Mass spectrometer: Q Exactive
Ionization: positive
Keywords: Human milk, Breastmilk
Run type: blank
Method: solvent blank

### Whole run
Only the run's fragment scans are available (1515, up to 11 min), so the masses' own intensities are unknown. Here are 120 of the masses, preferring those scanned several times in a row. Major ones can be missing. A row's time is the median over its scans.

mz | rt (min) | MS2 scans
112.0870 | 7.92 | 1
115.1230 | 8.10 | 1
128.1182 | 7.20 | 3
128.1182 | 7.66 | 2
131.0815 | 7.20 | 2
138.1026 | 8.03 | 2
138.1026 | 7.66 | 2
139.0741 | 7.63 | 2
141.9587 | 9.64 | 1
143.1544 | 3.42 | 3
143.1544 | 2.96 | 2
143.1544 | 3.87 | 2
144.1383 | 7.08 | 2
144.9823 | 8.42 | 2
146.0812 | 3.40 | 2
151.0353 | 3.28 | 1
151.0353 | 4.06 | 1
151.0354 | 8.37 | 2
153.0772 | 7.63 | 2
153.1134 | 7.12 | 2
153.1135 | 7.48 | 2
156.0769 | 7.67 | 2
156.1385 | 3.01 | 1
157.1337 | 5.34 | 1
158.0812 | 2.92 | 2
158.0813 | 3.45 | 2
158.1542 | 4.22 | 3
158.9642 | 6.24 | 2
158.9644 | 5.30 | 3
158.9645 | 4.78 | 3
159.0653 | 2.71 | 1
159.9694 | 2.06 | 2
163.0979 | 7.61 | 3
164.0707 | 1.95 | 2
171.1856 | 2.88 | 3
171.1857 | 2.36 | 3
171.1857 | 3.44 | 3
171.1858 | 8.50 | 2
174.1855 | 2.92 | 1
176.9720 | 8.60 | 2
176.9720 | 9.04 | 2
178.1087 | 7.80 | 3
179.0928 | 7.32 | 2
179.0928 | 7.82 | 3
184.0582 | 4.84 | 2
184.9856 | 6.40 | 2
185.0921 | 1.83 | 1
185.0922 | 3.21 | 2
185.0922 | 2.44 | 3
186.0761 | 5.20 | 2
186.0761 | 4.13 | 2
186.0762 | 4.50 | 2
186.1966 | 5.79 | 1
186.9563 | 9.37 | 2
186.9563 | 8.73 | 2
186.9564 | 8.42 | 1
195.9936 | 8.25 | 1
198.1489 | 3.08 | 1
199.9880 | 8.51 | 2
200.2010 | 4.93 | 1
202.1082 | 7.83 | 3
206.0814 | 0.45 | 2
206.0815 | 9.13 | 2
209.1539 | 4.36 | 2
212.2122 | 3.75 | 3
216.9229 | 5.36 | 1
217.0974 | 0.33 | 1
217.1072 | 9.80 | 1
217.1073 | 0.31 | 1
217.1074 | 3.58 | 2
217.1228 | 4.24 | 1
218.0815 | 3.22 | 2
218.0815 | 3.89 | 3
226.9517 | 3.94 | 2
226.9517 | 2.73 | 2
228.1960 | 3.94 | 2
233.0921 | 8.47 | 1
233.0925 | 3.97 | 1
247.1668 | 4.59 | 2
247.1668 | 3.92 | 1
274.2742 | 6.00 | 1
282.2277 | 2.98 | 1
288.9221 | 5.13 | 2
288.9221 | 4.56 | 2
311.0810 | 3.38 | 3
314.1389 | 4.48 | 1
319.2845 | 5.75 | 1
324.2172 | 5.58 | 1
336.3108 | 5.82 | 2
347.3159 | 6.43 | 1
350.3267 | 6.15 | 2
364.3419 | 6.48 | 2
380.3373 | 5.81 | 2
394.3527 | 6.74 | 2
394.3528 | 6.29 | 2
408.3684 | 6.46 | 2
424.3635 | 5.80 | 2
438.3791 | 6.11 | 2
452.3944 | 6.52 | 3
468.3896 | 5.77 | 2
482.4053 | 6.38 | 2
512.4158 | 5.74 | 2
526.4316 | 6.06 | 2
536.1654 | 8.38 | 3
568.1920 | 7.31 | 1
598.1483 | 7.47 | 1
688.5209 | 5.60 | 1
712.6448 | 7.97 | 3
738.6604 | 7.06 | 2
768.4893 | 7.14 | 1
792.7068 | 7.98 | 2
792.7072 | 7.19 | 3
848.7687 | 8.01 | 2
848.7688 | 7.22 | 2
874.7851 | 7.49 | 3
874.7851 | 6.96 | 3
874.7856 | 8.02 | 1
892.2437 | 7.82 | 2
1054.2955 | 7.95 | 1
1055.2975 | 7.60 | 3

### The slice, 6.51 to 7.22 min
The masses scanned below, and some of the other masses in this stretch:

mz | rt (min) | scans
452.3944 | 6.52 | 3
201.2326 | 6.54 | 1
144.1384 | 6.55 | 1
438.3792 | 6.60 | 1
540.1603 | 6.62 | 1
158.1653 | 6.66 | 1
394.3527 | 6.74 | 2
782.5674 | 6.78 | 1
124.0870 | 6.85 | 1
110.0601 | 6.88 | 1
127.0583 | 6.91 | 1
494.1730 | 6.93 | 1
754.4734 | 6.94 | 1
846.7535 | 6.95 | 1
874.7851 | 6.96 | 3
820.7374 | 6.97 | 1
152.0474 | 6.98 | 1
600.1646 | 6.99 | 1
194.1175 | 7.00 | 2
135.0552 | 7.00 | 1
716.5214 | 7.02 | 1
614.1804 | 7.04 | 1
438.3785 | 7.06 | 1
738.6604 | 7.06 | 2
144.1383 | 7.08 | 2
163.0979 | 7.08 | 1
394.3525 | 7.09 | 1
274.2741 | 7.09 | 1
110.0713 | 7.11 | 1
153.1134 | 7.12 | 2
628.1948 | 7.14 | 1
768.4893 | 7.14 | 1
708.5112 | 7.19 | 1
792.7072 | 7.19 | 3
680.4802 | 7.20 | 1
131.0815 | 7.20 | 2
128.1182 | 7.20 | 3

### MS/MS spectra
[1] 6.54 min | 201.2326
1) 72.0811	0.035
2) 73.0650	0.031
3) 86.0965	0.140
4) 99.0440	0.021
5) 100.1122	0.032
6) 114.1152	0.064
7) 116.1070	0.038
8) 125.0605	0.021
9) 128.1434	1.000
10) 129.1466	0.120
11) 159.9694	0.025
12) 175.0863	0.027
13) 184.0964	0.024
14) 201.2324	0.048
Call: Likely formula C12H28N2 ([M+H]+, ion C12H29N2+).
Peaks:
  86.0965: C5H12N+ loss of C7H17N
  128.1434: C8H18N+ loss of C4H11N
  201.2324: precursor
Structure candidates for C12H28N2 [M+H]+, most likely first:
  N,N,N',N'-tetraethylbutane-1,4-diamine, CCN(CC)CCCCN(CC)CC, p=0.23
  something else, p=0.77

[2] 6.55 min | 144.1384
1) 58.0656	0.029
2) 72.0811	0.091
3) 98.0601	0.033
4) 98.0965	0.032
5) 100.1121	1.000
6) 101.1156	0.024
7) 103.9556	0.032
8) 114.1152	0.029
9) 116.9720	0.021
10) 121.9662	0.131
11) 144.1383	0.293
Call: Likely formula C8H17NO ([M+H]+, ion C8H18NO+).
Peaks:
  72.0811: C4H10N+ loss of C4H8O
  100.1121: C6H14N+ loss of C2H4O
  144.1383: precursor

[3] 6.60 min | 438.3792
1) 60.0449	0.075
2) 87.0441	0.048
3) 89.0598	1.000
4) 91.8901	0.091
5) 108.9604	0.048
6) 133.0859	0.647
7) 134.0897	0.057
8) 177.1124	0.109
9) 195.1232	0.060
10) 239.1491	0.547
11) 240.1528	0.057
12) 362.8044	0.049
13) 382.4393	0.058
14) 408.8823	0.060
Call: Likely formula C23H48O6 ([M+NH4]+, ion C23H52NO6+).
Peaks:
  87.0441: C4H7O2+
  195.1232: C8H19O5+
  239.1491: C10H23O6+ loss of C13H29N
Structure candidates for C23H48O6 [M+NH4]+, most likely first:
  2-[2-[2-[2-(2-tridecoxyethoxy)ethoxy]ethoxy]ethoxy]ethanol, CCCCCCCCCCCCCOCCOCCOCCOCCOCCO, p=0.13
  CCCCCCCCCCCC(C)OCCOCCOCCOCCOCCO (in silico), p=0.08
  CCCCCCCC(CCCCC)OCCOCCOCCOCCOCCO, p=0.03
  something else, p=0.76

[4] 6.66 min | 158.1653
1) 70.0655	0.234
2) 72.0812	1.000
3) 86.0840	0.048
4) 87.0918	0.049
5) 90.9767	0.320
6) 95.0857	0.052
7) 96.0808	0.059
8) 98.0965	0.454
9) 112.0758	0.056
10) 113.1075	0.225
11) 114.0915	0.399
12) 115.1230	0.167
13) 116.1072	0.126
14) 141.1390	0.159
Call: Likely formula C8H19N3 ([M+H]+, ion C8H20N3+).
Peaks:
  70.0655: C4H8N+ loss of C4H12N2
  72.0812: C4H10N+ loss of C4H10N2
  87.0918: C4H11N2+ loss of C4H9N
  98.0965: C6H12N+ loss of C2H8N2
  113.1075: C6H13N2+ loss of C2H7N
  115.1230: C6H15N2+ loss of C2H5N
  141.1390: C8H17N2+ loss of NH3

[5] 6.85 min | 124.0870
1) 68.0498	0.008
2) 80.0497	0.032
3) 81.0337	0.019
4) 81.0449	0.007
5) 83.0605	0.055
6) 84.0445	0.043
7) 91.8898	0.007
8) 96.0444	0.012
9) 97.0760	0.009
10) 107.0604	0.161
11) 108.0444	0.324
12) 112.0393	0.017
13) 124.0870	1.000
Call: Likely formula C6H9N3 ([M+H]+, ion C6H10N3+).

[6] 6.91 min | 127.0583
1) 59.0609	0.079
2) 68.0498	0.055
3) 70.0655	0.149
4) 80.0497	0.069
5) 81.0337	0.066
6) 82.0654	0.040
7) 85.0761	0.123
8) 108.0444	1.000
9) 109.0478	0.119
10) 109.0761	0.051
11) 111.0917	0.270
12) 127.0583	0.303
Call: Likely formula C6H7NO2 ([M+H]+, ion C6H8NO2+). The selected precursor is its M+1 isotope peak.

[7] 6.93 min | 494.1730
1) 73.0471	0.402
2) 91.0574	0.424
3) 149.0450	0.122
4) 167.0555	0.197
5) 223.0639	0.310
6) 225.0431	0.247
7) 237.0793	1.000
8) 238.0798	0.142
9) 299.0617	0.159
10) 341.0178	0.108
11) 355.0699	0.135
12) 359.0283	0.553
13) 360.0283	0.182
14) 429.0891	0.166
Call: Likely siloxane background ion.

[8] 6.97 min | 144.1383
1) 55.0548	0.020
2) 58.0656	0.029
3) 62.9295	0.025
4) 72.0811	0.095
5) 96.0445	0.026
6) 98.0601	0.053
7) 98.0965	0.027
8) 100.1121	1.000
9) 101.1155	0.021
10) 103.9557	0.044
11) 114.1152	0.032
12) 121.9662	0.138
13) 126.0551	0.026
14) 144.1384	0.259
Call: Likely formula C8H17NO ([M+H]+, ion C8H18NO+).
Peaks:
  72.0811: C4H10N+ loss of C4H8O
  100.1121: C6H14N+ loss of C2H4O
  144.1384: precursor

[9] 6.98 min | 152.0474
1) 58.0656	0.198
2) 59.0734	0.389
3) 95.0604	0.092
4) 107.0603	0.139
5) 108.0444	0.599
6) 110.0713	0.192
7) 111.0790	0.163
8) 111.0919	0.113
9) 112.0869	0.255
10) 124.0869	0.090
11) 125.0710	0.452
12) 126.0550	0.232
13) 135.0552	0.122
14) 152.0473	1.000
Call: Ion formula probably C6H11KNO+. This ion alone may not settle the call. Much of the strong signal is not assigned to this ion.

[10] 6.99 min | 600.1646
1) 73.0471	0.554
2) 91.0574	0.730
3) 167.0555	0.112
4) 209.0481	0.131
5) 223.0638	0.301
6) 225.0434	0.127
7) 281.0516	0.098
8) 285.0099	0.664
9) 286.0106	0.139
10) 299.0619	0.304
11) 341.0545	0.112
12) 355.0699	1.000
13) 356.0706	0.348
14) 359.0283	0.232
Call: Likely siloxane background ion.

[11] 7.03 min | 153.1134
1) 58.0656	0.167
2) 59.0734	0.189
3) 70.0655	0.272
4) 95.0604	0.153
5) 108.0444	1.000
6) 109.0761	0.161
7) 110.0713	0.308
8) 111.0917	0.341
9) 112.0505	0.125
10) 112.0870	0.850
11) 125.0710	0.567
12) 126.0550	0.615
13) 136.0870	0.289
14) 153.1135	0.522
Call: Composition C7H13N4+; not identified further.
Peaks:
  58.0656: C3H8N+ loss of C4H5N3
  70.0655: C4H8N+ loss of C3H5N3
  95.0604: C5H7N2+ loss of C2H6N2
  109.0761: C6H9N2+ loss of CH4N2
  110.0713: C5H8N3+ loss of C2H5N
  111.0917: C6H11N2+ loss of CH2N2
  112.0870: C5H10N3+ loss of C2H3N
  136.0870: C7H10N3+ loss of NH3
  153.1135: precursor

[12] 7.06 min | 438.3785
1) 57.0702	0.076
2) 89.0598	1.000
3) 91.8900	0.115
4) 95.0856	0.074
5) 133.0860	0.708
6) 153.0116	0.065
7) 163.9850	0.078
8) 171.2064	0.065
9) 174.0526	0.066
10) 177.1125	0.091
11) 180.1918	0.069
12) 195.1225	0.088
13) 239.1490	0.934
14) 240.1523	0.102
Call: Likely formula C23H48O6 ([M+NH4]+, ion C23H52NO6+). Likely class: Organooxygen compounds.
Peaks:
  57.0702: C4H9+
  95.0856: C7H11+
  195.1225: C8H19O5+
  239.1490: C10H23O6+ loss of C13H29N
Structure candidates for C23H48O6 [M+NH4]+, most likely first:
  2-[2-[2-[2-(2-tridecoxyethoxy)ethoxy]ethoxy]ethoxy]ethanol, CCCCCCCCCCCCCOCCOCCOCCOCCOCCO, p=0.13
  CCCCCCCCCCCC(C)OCCOCCOCCOCCOCCO (in silico), p=0.08
  CCCCCCCC(CCCCC)OCCOCCOCCOCCOCCO, p=0.03
  something else, p=0.76

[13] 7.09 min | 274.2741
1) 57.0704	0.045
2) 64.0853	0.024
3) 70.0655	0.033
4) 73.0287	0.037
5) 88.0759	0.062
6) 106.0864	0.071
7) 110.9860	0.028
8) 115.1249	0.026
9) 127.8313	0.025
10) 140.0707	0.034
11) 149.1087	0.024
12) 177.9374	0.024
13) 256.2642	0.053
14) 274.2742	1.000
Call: [M+H]+ of C16H35NO2; a weak lead is Lauryldiethanolamine, CCCCCCCCCCCCN(CCO)CCO or something close to it.
Peaks:
  57.0704: C4H9+
  70.0655: C4H8N+
  73.0287: C3H5O2+
  88.0759: C4H10NO+ loss of C12H26O
  106.0864: C4H12NO2+ loss of C12H24
  256.2642: C16H34NO+ loss of H2O
  274.2742: precursor
Structure candidates, most likely first:
  Lauryldiethanolamine, CCCCCCCCCCCCN(CCO)CCO as [M+H]+, p=0.43
  Palmitic acid, CCCCCCCCCCCCCCCC(=O)O as [M+NH4]+, p=0.06
  Methyl pentadecanoate, CCCCCCCCCCCCCCC(=O)OC as [M+NH4]+, p=0.03
  something else, p=0.48

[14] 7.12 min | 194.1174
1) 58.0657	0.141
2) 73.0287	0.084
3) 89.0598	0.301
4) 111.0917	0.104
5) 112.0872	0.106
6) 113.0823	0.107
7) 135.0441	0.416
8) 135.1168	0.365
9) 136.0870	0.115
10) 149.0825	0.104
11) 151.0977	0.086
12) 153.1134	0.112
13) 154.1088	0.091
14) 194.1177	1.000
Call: Likely formula C11H15NO2 ([M+H]+, ion C11H16NO2+). A better scan would help confirm this.
Peaks:
  58.0657: C3H8N+ loss of C8H8O2
  73.0287: C3H5O2+ loss of C8H11N
  135.0441: C8H7O2+ loss of C3H9N
  135.1168: C10H15+ loss of CHNO2
  194.1177: precursor

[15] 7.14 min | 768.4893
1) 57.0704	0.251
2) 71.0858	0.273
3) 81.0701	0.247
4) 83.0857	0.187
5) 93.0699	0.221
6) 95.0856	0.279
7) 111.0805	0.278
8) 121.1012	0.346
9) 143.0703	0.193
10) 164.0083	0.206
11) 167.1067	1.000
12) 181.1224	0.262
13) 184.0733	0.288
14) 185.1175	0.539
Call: [M+NH4]+ of C41H66O12, probably Monactin, CCC1CC2CCC(O2)C(C)C(=O)OC(C)CC2CCC(O2)C(C)C(=O)OC(C)CC2CCC(O2)C(C)C(=O)OC(C)CC2CCC(O2)C(C)C(=O)O1. A better scan would help confirm this.
Peaks:
  57.0704: C4H9+
  71.0858: C5H11+
  81.0701: C6H9+
  83.0857: C6H11+
  93.0699: C7H9+
  95.0856: C7H11+
  111.0805: C7H11O+
  121.1012: C9H13+
  143.0703: C7H11O3+
  167.1067: C10H15O2+
  181.1224: C11H17O2+
  185.1175: C10H17O3+
Structure candidates for C41H66O12 [M+NH4]+, most likely first:
  Monactin, CCC1CC2CCC(O2)C(C)C(=O)OC(C)CC2CCC(O2)C(C)C(=O)OC(C)CC2CCC(O2)C(C)C(=O)OC(C)CC2CCC(O2)C(C)C(=O)O1, p=0.72
  something else, p=0.28

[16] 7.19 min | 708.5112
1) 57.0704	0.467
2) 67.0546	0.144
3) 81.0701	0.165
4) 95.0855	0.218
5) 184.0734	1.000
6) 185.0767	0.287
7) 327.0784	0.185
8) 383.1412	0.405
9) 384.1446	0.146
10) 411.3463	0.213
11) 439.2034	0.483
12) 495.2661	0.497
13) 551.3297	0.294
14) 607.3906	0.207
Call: Small ions: 95.0855 C7H11+, 81.0701 C6H9+, 67.0546 C5H7+, 57.0704 C4H9+.

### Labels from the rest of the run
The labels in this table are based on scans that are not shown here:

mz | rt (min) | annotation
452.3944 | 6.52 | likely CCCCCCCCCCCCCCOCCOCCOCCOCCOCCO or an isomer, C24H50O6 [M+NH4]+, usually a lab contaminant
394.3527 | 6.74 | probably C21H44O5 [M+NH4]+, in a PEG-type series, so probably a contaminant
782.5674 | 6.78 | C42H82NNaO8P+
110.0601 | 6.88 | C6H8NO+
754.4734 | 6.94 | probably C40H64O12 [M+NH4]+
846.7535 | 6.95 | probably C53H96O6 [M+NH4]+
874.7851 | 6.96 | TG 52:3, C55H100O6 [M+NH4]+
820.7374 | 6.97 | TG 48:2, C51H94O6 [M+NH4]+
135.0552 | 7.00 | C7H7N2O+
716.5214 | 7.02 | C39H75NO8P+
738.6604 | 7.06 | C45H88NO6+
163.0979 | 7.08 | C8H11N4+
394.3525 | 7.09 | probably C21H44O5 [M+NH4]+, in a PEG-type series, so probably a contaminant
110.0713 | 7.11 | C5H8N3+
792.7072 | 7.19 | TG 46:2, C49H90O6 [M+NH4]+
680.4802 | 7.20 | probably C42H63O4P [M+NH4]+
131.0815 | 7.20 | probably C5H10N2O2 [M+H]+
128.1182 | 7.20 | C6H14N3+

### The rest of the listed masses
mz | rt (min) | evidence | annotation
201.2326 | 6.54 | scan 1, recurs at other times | probably C12H28N2 [M+H]+ (perhaps background, or a peak's tail)
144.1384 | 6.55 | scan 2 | probably C8H17NO [M+H]+
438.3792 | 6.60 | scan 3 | probably C23H48O6 [M+NH4]+, in a PEG-type series, so probably a contaminant
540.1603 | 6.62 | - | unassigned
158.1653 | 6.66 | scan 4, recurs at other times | probably C8H19N3 [M+H]+ (perhaps background, or a peak's tail)
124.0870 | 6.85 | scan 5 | probably C6H9N3 [M+H]+
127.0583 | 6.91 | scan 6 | perhaps an isotope peak of C6H8NO2+
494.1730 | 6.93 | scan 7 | probably a siloxane background ion
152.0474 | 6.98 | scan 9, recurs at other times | tentatively C6H11KNO+ (the spectrum may be mixed) (perhaps background, or a peak's tail)
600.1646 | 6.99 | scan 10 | probably a siloxane background ion
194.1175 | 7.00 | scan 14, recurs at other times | probably C11H15NO2 [M+H]+ (perhaps background, or a peak's tail)
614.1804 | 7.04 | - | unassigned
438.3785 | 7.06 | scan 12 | probably C23H48O6 [M+NH4]+, in a PEG-type series, so probably a contaminant
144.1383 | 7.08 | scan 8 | probably C8H17NO [M+H]+
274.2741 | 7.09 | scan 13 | tentatively Lauryldiethanolamine or an isomer, C16H35NO2 [M+H]+, usually a lab contaminant
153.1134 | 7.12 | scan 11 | C7H13N4+
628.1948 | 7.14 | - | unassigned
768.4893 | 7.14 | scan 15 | likely Monactin, C41H66O12 [M+NH4]+
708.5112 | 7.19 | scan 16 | unassigned